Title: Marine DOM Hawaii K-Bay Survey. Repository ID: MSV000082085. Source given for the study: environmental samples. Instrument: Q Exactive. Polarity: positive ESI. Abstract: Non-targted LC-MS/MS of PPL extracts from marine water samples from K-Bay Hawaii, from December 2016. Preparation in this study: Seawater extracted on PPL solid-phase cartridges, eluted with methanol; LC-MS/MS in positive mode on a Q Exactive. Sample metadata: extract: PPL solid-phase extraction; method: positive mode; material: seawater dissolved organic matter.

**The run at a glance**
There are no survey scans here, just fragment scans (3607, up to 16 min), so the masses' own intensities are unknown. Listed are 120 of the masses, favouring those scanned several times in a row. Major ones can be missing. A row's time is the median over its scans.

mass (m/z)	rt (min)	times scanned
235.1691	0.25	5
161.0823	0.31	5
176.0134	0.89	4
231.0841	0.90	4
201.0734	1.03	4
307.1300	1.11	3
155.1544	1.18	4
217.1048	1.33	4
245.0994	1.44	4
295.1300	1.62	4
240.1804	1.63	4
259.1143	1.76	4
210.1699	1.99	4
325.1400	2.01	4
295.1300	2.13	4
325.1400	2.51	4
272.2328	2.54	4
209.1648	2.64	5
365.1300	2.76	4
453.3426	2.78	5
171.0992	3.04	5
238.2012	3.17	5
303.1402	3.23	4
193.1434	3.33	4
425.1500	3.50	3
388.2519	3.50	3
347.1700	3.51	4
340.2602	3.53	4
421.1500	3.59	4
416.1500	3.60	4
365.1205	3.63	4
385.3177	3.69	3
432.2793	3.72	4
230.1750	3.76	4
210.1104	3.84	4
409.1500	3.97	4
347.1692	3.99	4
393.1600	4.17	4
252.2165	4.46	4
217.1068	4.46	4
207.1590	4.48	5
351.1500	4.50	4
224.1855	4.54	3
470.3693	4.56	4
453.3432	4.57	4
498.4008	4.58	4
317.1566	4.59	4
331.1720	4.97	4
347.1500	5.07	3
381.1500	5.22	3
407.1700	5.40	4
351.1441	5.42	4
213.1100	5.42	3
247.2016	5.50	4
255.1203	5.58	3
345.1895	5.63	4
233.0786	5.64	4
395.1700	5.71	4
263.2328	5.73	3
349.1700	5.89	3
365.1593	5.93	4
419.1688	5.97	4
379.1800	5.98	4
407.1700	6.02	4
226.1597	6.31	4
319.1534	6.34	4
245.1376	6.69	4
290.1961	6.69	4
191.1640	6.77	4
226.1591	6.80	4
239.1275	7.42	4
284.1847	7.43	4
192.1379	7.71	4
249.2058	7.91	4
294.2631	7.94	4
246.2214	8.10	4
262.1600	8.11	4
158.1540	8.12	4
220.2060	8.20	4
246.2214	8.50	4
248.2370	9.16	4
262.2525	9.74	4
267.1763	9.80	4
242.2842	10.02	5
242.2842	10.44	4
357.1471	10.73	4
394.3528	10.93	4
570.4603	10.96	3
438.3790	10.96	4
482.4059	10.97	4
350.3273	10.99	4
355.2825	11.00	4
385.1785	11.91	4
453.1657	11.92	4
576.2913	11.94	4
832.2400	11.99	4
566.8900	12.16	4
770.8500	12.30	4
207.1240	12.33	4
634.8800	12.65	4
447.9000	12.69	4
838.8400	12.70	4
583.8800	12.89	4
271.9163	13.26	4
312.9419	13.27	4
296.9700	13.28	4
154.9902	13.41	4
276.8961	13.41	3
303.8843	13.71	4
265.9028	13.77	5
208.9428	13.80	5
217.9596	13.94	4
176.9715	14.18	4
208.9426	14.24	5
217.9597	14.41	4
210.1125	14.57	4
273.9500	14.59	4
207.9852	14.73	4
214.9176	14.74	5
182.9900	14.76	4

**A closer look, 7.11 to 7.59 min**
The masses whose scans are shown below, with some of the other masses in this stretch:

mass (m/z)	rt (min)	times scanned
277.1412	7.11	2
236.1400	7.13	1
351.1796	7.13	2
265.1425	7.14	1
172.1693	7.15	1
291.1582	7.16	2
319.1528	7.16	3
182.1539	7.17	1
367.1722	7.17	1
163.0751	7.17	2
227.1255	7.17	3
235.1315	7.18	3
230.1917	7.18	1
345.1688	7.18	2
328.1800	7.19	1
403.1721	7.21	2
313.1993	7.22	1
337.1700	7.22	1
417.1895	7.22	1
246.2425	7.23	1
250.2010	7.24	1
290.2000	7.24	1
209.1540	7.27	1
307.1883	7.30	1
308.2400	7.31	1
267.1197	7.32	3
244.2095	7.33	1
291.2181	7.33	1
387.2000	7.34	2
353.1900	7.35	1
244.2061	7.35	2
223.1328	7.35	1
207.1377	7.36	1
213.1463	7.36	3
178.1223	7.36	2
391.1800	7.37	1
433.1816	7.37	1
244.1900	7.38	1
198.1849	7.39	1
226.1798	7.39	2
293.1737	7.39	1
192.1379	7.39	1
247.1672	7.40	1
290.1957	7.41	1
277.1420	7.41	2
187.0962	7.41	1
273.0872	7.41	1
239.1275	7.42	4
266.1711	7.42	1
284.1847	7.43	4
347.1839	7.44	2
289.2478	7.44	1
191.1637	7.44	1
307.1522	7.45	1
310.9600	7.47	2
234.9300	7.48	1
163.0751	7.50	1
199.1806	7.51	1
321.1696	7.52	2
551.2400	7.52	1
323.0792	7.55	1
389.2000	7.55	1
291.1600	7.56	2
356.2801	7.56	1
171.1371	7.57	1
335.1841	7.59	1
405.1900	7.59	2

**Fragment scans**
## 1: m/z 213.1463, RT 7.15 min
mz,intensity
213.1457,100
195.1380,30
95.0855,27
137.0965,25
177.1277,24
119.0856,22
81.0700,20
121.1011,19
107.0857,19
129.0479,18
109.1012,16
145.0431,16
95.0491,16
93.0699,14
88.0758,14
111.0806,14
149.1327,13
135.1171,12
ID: Small ions: 137.0965 C9H13O+.

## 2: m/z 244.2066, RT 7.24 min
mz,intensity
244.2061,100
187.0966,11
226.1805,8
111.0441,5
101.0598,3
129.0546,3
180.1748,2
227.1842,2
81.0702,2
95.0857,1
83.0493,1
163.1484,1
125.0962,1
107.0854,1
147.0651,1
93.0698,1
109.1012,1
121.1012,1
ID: Best ion formula, uncertain: C17H26N+. A better scan would help confirm this.

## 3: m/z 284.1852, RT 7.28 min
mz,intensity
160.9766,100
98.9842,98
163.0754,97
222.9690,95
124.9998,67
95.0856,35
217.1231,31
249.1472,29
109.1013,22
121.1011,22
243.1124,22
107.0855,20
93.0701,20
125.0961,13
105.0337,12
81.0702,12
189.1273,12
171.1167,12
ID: Best ion formula, uncertain: C15H26NO4+. Much of the strong signal is not assigned to this ion.

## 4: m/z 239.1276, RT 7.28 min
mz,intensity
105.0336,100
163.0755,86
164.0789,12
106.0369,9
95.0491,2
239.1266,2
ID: C13H19O4+; most likely C13H18O4 as [M+H]+. No structure assigned. Class: Benzene and substituted derivatives.
Peak formulas, by exact mass:
  105.0336: C7H5O+
  163.0755: C10H11O2+ loss of C3H8O2
  239.1266: precursor

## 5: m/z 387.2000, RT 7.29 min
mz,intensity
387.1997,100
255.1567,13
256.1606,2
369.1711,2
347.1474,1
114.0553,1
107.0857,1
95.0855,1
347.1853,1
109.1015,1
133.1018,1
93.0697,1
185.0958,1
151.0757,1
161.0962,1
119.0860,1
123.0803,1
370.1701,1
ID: Precursor loses C5H8O4 to 255.1567. Small ions: 133.1018 C10H13+, 119.0860 C9H11+, 114.0553 C5H8NO2+, 109.1015 C8H13+, 107.0857 C8H11+, 95.0855 C7H11+, 93.0697 C7H9+. Ranked ion formulas (unconfirmed): C20H27N4O4+ 0.13.

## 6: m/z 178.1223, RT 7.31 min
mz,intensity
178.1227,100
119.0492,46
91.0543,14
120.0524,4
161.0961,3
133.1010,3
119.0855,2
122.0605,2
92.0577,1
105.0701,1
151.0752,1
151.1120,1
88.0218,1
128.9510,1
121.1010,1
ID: The ion is C11H16NO+.
Peak formulas, by exact mass:
  91.0543: C7H7+ loss of C4H9NO
  119.0492: C8H7O+ loss of C3H9N
  133.1010: C10H13+ loss of CH3NO
  161.0961: C11H13O+ loss of NH3
  178.1227: precursor

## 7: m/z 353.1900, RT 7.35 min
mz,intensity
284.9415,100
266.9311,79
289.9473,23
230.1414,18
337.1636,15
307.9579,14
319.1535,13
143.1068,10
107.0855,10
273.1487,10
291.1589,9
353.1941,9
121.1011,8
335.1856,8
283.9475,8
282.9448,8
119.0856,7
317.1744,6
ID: Small ions: 121.1011 C9H13+, 119.0856 C9H11+, 107.0855 C8H11+.

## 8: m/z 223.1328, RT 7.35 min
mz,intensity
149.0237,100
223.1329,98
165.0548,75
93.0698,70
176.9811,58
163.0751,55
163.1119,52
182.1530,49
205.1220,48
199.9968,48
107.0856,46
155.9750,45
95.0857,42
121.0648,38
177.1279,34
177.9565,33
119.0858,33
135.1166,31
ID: C13H19O3+; most likely C13H18O3 as [M+H]+. No structure assigned.
Peak formulas, by exact mass:
  93.0698: C7H9+
  95.0857: C7H11+
  107.0856: C8H11+
  119.0858: C9H11+
  121.0648: C8H9O+
  135.1166: C10H15+ loss of C3H4O3
  163.0751: C10H11O2+ loss of C3H8O
  163.1119: C11H15O+ loss of C2H4O2
  165.0548: C9H9O3+ loss of C4H10
  177.1279: C12H17O+ loss of CH2O2
  205.1220: C13H17O2+ loss of H2O
  223.1329: precursor

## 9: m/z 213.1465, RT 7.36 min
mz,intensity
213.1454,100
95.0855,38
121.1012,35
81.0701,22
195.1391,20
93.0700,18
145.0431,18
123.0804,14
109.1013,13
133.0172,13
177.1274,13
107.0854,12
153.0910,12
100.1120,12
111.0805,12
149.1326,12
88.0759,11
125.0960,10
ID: Small ions: 107.0854 C8H11+, 95.0855 C7H11+.

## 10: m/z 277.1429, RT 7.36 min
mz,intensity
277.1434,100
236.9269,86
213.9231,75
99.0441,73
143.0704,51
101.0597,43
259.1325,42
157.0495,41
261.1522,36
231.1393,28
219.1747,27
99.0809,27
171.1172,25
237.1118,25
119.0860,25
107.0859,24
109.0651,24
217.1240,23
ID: The ion is C16H21O4+. A better scan would help confirm this.
Peak formulas, by exact mass:
  99.0441: C5H7O2+
  99.0809: C6H11O+
  101.0597: C5H9O2+
  107.0859: C8H11+
  109.0651: C7H9O+
  119.0860: C9H11+
  143.0704: C7H11O3+
  157.0495: C7H9O4+
  171.1172: C13H15+
  231.1393: C15H19O2+ loss of CH2O2
  237.1118: C13H17O4+ loss of C3H4
  259.1325: C16H19O3+ loss of H2O
  277.1434: precursor

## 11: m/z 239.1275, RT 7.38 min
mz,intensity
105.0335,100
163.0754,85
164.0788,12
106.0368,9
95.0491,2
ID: C13H19O4+; most likely C13H18O4 as [M+H]+. No structure assigned. Class: Benzene and substituted derivatives.
Peak formulas, by exact mass:
  105.0335: C7H5O+
  163.0754: C10H11O2+ loss of C3H8O2

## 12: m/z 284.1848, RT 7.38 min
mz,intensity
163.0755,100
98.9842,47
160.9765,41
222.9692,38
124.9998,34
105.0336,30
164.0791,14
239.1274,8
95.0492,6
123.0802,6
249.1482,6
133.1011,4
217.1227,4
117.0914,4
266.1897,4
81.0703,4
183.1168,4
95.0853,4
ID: Best ion formula, uncertain: C15H26NO4+. Much of the strong signal is not assigned to this ion.

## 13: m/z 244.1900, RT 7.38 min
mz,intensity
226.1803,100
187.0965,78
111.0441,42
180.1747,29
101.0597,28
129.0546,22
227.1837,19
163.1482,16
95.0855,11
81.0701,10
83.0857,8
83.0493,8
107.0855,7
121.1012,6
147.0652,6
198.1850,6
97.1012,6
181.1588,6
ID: C13H26NO3+; most likely C13H25NO3 as [M+H]+. No structure assigned. Class: Fatty Acyls.
Peak formulas, by exact mass:
  81.0701: C6H9+
  83.0493: C5H7O+
  83.0857: C6H11+
  95.0855: C7H11+
  97.1012: C7H13+
  101.0597: C5H9O2+
  107.0855: C8H11+
  111.0441: C6H7O2+
  121.1012: C9H13+
  129.0546: C6H9O3+
  163.1482: C12H19+
  180.1747: C12H22N+ loss of CH2O2 + H2O
  181.1588: C12H21O+ loss of CH5NO2
  198.1850: C12H24NO+ loss of CH2O2
  226.1803: C13H24NO2+ loss of H2O

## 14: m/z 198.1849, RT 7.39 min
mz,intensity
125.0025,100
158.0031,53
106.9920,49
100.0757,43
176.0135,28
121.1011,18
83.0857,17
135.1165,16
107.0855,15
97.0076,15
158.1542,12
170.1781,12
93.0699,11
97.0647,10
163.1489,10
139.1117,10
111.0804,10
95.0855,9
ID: Best ion formula, uncertain: C12H24NO+. Much of the strong signal is not assigned to this ion.

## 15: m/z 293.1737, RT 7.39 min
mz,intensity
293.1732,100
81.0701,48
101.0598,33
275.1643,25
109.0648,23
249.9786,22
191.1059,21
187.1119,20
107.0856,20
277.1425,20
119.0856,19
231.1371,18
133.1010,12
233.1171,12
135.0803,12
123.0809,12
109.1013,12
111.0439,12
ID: C17H25O4+; most likely C17H24O4 as [M+H]+. No structure assigned.
Peak formulas, by exact mass:
  81.0701: C6H9+
  101.0598: C5H9O2+
  107.0856: C8H11+
  109.0648: C7H9O+
  109.1013: C8H13+
  111.0439: C6H7O2+
  119.0856: C9H11+
  123.0809: C8H11O+
  133.1010: C10H13+
  135.0803: C9H11O+
  187.1119: C13H15O+
  191.1059: C12H15O2+
  231.1371: C15H19O2+ loss of C2H6O2
  233.1171: C14H17O3+ loss of C3H8O
  275.1643: C17H23O3+ loss of H2O
  277.1425: C16H21O4+ loss of CH4
  293.1732: precursor

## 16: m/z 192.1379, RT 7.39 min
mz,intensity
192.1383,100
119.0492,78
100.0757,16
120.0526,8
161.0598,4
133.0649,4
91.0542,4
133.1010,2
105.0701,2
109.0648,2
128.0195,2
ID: [M+H]+ of C12H17NO, probably DEET, CCN(CC)C(=O)c1cccc(C)c1. Class: Benzene and substituted derivatives.
Peak formulas, by exact mass:
  91.0542: C7H7+ from *c1cccc(C)c1
  100.0757: C5H10NO+ from *C(=O)N(CC)CC
  119.0492: C8H7O+ from *C(=O)c1cccc(C)c1
  133.0649: C9H9O+ loss of C3H9N
  192.1383: precursor
Possible structures for C12H17NO [M+H]+ (probability):
  DEET, CCN(CC)C(=O)c1cccc(C)c1 86%
  not listed 14%

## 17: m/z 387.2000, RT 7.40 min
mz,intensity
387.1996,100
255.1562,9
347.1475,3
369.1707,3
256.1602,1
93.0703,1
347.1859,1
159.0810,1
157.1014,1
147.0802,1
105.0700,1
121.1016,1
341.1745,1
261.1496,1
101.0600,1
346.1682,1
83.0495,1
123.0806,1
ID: Small ions: 157.1014 C12H13+, 121.1016 C9H13+, 105.0700 C8H9+, 93.0703 C7H9+.

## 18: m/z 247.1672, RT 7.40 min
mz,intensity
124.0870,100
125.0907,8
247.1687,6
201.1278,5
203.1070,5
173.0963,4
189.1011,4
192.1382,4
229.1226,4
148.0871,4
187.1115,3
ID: Best ion formula, uncertain: C12H19N6+. A better scan would help confirm this.
Peak formulas, by exact mass:
  124.0870: C6H10N3+
  247.1687: precursor

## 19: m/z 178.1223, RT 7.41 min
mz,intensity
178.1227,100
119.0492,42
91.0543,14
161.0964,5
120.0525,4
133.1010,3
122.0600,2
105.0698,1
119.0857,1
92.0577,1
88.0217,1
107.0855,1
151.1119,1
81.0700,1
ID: The ion is C11H16NO+.
Peak formulas, by exact mass:
  91.0543: C7H7+ loss of C4H9NO
  119.0492: C8H7O+ loss of C3H9N
  122.0600: C7H8NO+ loss of C4H8
  133.1010: C10H13+ loss of CH3NO
  161.0964: C11H13O+ loss of NH3
  178.1227: precursor

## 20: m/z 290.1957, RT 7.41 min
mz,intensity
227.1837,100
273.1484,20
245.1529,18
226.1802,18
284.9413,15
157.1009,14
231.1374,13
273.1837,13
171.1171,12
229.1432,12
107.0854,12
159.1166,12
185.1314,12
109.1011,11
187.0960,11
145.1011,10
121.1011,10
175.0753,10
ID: Best ion formula, uncertain: C14H28NO5+. A better scan would help confirm this.

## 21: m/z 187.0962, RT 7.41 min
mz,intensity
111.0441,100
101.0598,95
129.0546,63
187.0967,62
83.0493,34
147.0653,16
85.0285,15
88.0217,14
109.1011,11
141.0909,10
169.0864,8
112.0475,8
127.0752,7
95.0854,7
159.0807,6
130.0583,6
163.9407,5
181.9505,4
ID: The ion is C9H15O4+.
Peak formulas, by exact mass:
  83.0493: C5H7O+
  85.0285: C4H5O2+
  95.0854: C7H11+ loss of C2H4O4
  101.0598: C5H9O2+ loss of C4H6O2
  109.1011: C8H13+ loss of CH2O4
  111.0441: C6H7O2+ loss of C3H8O2
  127.0752: C7H11O2+ loss of C2H4O2
  129.0546: C6H9O3+ loss of C3H6O
  141.0909: C8H13O2+ loss of CH2O2
  147.0653: C6H11O4+ loss of C3H4
  169.0864: C9H13O3+ loss of H2O
  187.0967: precursor

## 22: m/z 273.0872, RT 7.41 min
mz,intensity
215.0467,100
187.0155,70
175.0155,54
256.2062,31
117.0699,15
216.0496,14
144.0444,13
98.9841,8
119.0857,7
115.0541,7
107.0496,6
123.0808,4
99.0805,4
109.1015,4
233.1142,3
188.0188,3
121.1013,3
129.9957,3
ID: Best ion formula, uncertain: C12H18O5P+.
Peak formulas, by exact mass:
  98.9841: H4O4P+
  99.0805: C6H11O+
  107.0496: C7H7O+
  115.0541: C9H7+
  117.0699: C9H9+
  119.0857: C9H11+
  123.0808: C8H11O+
  175.0155: C6H8O4P+ loss of C6H10O
  187.0155: C7H8O4P+ loss of C5H10O
  215.0467: C9H12O4P+ loss of C3H6O

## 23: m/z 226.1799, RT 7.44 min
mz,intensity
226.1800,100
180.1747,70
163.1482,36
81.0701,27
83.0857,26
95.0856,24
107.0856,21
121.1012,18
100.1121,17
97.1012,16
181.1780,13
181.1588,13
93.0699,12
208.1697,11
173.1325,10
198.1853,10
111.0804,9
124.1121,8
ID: Comes out with scan 13, and the two masses fit one molecule, C13H25NO3, as [M+H]+ there and [M+H-H2O]+ here. That would make the ion C13H24NO2+.
Peak formulas, by exact mass:
  81.0701: C6H9+
  83.0857: C6H11+
  93.0699: C7H9+
  95.0856: C7H11+
  97.1012: C7H13+
  107.0856: C8H11+
  111.0804: C7H11O+
  121.1012: C9H13+
  124.1121: C8H14N+
  163.1482: C12H19+ loss of CH5NO2
  173.1325: C13H17+ loss of 2 H2O + NH3
  180.1747: C12H22N+ loss of CH2O2
  181.1588: C12H21O+ loss of CH3NO
  208.1697: C13H22NO+ loss of H2O
  226.1800: precursor

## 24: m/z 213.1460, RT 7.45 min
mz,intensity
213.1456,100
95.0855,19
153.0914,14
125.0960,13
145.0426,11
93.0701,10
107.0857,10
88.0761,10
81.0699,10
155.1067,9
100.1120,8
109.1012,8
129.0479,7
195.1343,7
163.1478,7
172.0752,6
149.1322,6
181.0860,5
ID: The ion is C10H22NaO3+. Another ion of the same compound would help confirm this.

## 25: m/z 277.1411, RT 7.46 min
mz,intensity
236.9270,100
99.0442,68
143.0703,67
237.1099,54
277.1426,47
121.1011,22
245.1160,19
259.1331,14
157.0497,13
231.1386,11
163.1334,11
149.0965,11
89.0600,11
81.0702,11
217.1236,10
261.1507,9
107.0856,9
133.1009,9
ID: Best ion formula, uncertain: C16H21O4+. A better scan would help confirm this.
Peak formulas, by exact mass:
  81.0702: C6H9+
  99.0442: C5H7O2+
  107.0856: C8H11+
  121.1011: C9H13+
  133.1009: C10H13+
  143.0703: C7H11O3+
  149.0965: C10H13O+
  157.0497: C7H9O4+
  217.1236: C14H17O2+ loss of C2H4O2
  231.1386: C15H19O2+ loss of CH2O2
  245.1160: C15H17O3+ loss of CH4O
  259.1331: C16H19O3+ loss of H2O
  277.1426: precursor

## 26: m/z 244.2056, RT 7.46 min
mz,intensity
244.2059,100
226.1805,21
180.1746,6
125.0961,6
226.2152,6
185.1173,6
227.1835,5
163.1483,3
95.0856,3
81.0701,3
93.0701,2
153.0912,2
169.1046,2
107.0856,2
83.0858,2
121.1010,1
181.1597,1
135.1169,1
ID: C17H26N+; most likely C17H25N as [M+H]+. No structure assigned.

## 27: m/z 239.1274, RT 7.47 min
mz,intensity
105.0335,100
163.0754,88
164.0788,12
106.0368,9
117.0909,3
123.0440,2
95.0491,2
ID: C13H19O4+; most likely C13H18O4 as [M+H]+. No structure assigned. Class: Benzene and substituted derivatives.
Peak formulas, by exact mass:
  105.0335: C7H5O+
  163.0754: C10H11O2+ loss of C3H8O2

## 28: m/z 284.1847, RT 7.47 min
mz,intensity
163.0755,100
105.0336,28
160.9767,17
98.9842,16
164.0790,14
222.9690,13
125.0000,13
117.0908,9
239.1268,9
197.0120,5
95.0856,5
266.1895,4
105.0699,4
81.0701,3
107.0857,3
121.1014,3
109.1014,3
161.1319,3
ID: C15H26NO4+; most likely C15H22O4 as [M+NH4]+. No structure assigned. Much of the strong signal is not assigned to this ion.

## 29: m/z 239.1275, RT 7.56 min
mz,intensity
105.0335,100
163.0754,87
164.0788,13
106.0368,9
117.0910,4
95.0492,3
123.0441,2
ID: C13H19O4+; most likely C13H18O4 as [M+H]+. No structure assigned. Class: Benzene and substituted derivatives.
Peak formulas, by exact mass:
  105.0335: C7H5O+
  117.0910: C6H13O2+
  163.0754: C10H11O2+ loss of C3H8O2

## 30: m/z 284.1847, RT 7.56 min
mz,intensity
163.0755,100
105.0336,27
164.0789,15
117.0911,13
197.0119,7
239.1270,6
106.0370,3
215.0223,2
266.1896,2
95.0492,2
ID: Best ion formula, uncertain: C15H26NO4+. Much of the strong signal is not assigned to this ion.

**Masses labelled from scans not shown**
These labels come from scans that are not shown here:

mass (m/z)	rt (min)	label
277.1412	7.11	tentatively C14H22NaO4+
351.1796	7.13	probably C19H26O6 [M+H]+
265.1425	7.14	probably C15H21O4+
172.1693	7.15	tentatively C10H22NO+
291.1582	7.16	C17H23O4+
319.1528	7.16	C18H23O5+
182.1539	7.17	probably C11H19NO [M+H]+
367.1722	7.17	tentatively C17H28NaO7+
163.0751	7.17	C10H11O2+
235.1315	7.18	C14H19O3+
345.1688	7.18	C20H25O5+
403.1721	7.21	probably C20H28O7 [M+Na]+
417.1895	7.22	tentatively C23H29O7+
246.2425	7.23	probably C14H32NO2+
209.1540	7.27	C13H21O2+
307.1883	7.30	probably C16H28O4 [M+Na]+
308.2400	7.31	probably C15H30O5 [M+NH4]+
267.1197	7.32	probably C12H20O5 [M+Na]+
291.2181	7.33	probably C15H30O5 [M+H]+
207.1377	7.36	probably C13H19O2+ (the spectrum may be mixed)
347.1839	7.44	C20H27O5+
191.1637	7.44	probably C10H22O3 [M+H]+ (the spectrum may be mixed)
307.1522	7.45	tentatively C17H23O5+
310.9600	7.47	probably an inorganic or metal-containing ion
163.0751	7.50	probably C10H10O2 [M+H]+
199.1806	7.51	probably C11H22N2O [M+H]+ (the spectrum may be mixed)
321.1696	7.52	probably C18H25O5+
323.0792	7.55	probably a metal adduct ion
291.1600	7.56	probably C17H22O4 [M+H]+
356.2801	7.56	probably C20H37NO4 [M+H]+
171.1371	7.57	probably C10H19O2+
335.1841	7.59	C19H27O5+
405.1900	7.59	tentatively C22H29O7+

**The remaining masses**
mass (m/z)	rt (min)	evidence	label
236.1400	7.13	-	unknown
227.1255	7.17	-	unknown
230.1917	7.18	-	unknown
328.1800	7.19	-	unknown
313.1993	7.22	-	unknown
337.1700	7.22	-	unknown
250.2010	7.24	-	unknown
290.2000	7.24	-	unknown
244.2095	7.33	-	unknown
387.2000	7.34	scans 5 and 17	unknown
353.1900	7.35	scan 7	unknown
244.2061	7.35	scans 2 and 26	probably C17H25N [M+H]+
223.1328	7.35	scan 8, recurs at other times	probably C13H18O3 [M+H]+ (perhaps background, or a peak's tail)
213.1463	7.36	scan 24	probably C10H22NaO3+
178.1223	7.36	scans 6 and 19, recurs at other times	C11H16NO+ (perhaps background, or a peak's tail)
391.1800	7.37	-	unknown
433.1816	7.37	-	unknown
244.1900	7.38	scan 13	probably C13H25NO3 [M+H]+
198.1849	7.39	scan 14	tentatively C12H24NO+ (the spectrum may be mixed)
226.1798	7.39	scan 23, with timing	probably [M+H-H2O]+ of the molecule that gives 244.1900 (C13H25NO3)
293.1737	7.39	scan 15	probably C17H24O4 [M+H]+
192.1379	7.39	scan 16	likely DEET, C12H17NO [M+H]+
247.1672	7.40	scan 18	tentatively C12H19N6+
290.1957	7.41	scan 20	tentatively C14H28NO5+
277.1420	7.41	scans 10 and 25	probably C16H21O4+
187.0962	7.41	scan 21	C9H15O4+
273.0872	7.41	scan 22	tentatively C12H18O5P+
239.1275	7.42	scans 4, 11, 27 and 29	probably C13H18O4 [M+H]+
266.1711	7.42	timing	probably [M+Na]+ of the molecule that gives 244.1900 (C13H25NO3)
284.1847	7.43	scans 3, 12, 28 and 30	probably C15H22O4 [M+NH4]+ (the spectrum may be mixed)
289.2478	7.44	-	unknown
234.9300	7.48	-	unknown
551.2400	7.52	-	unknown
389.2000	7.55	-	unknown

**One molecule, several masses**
- At 7.38 min, 3 masses probably come from one molecule, C13H25NO3: 244.1900 [M+H]+, 266.1711 [M+Na]+ and 226.1798 [M+H-H2O]+.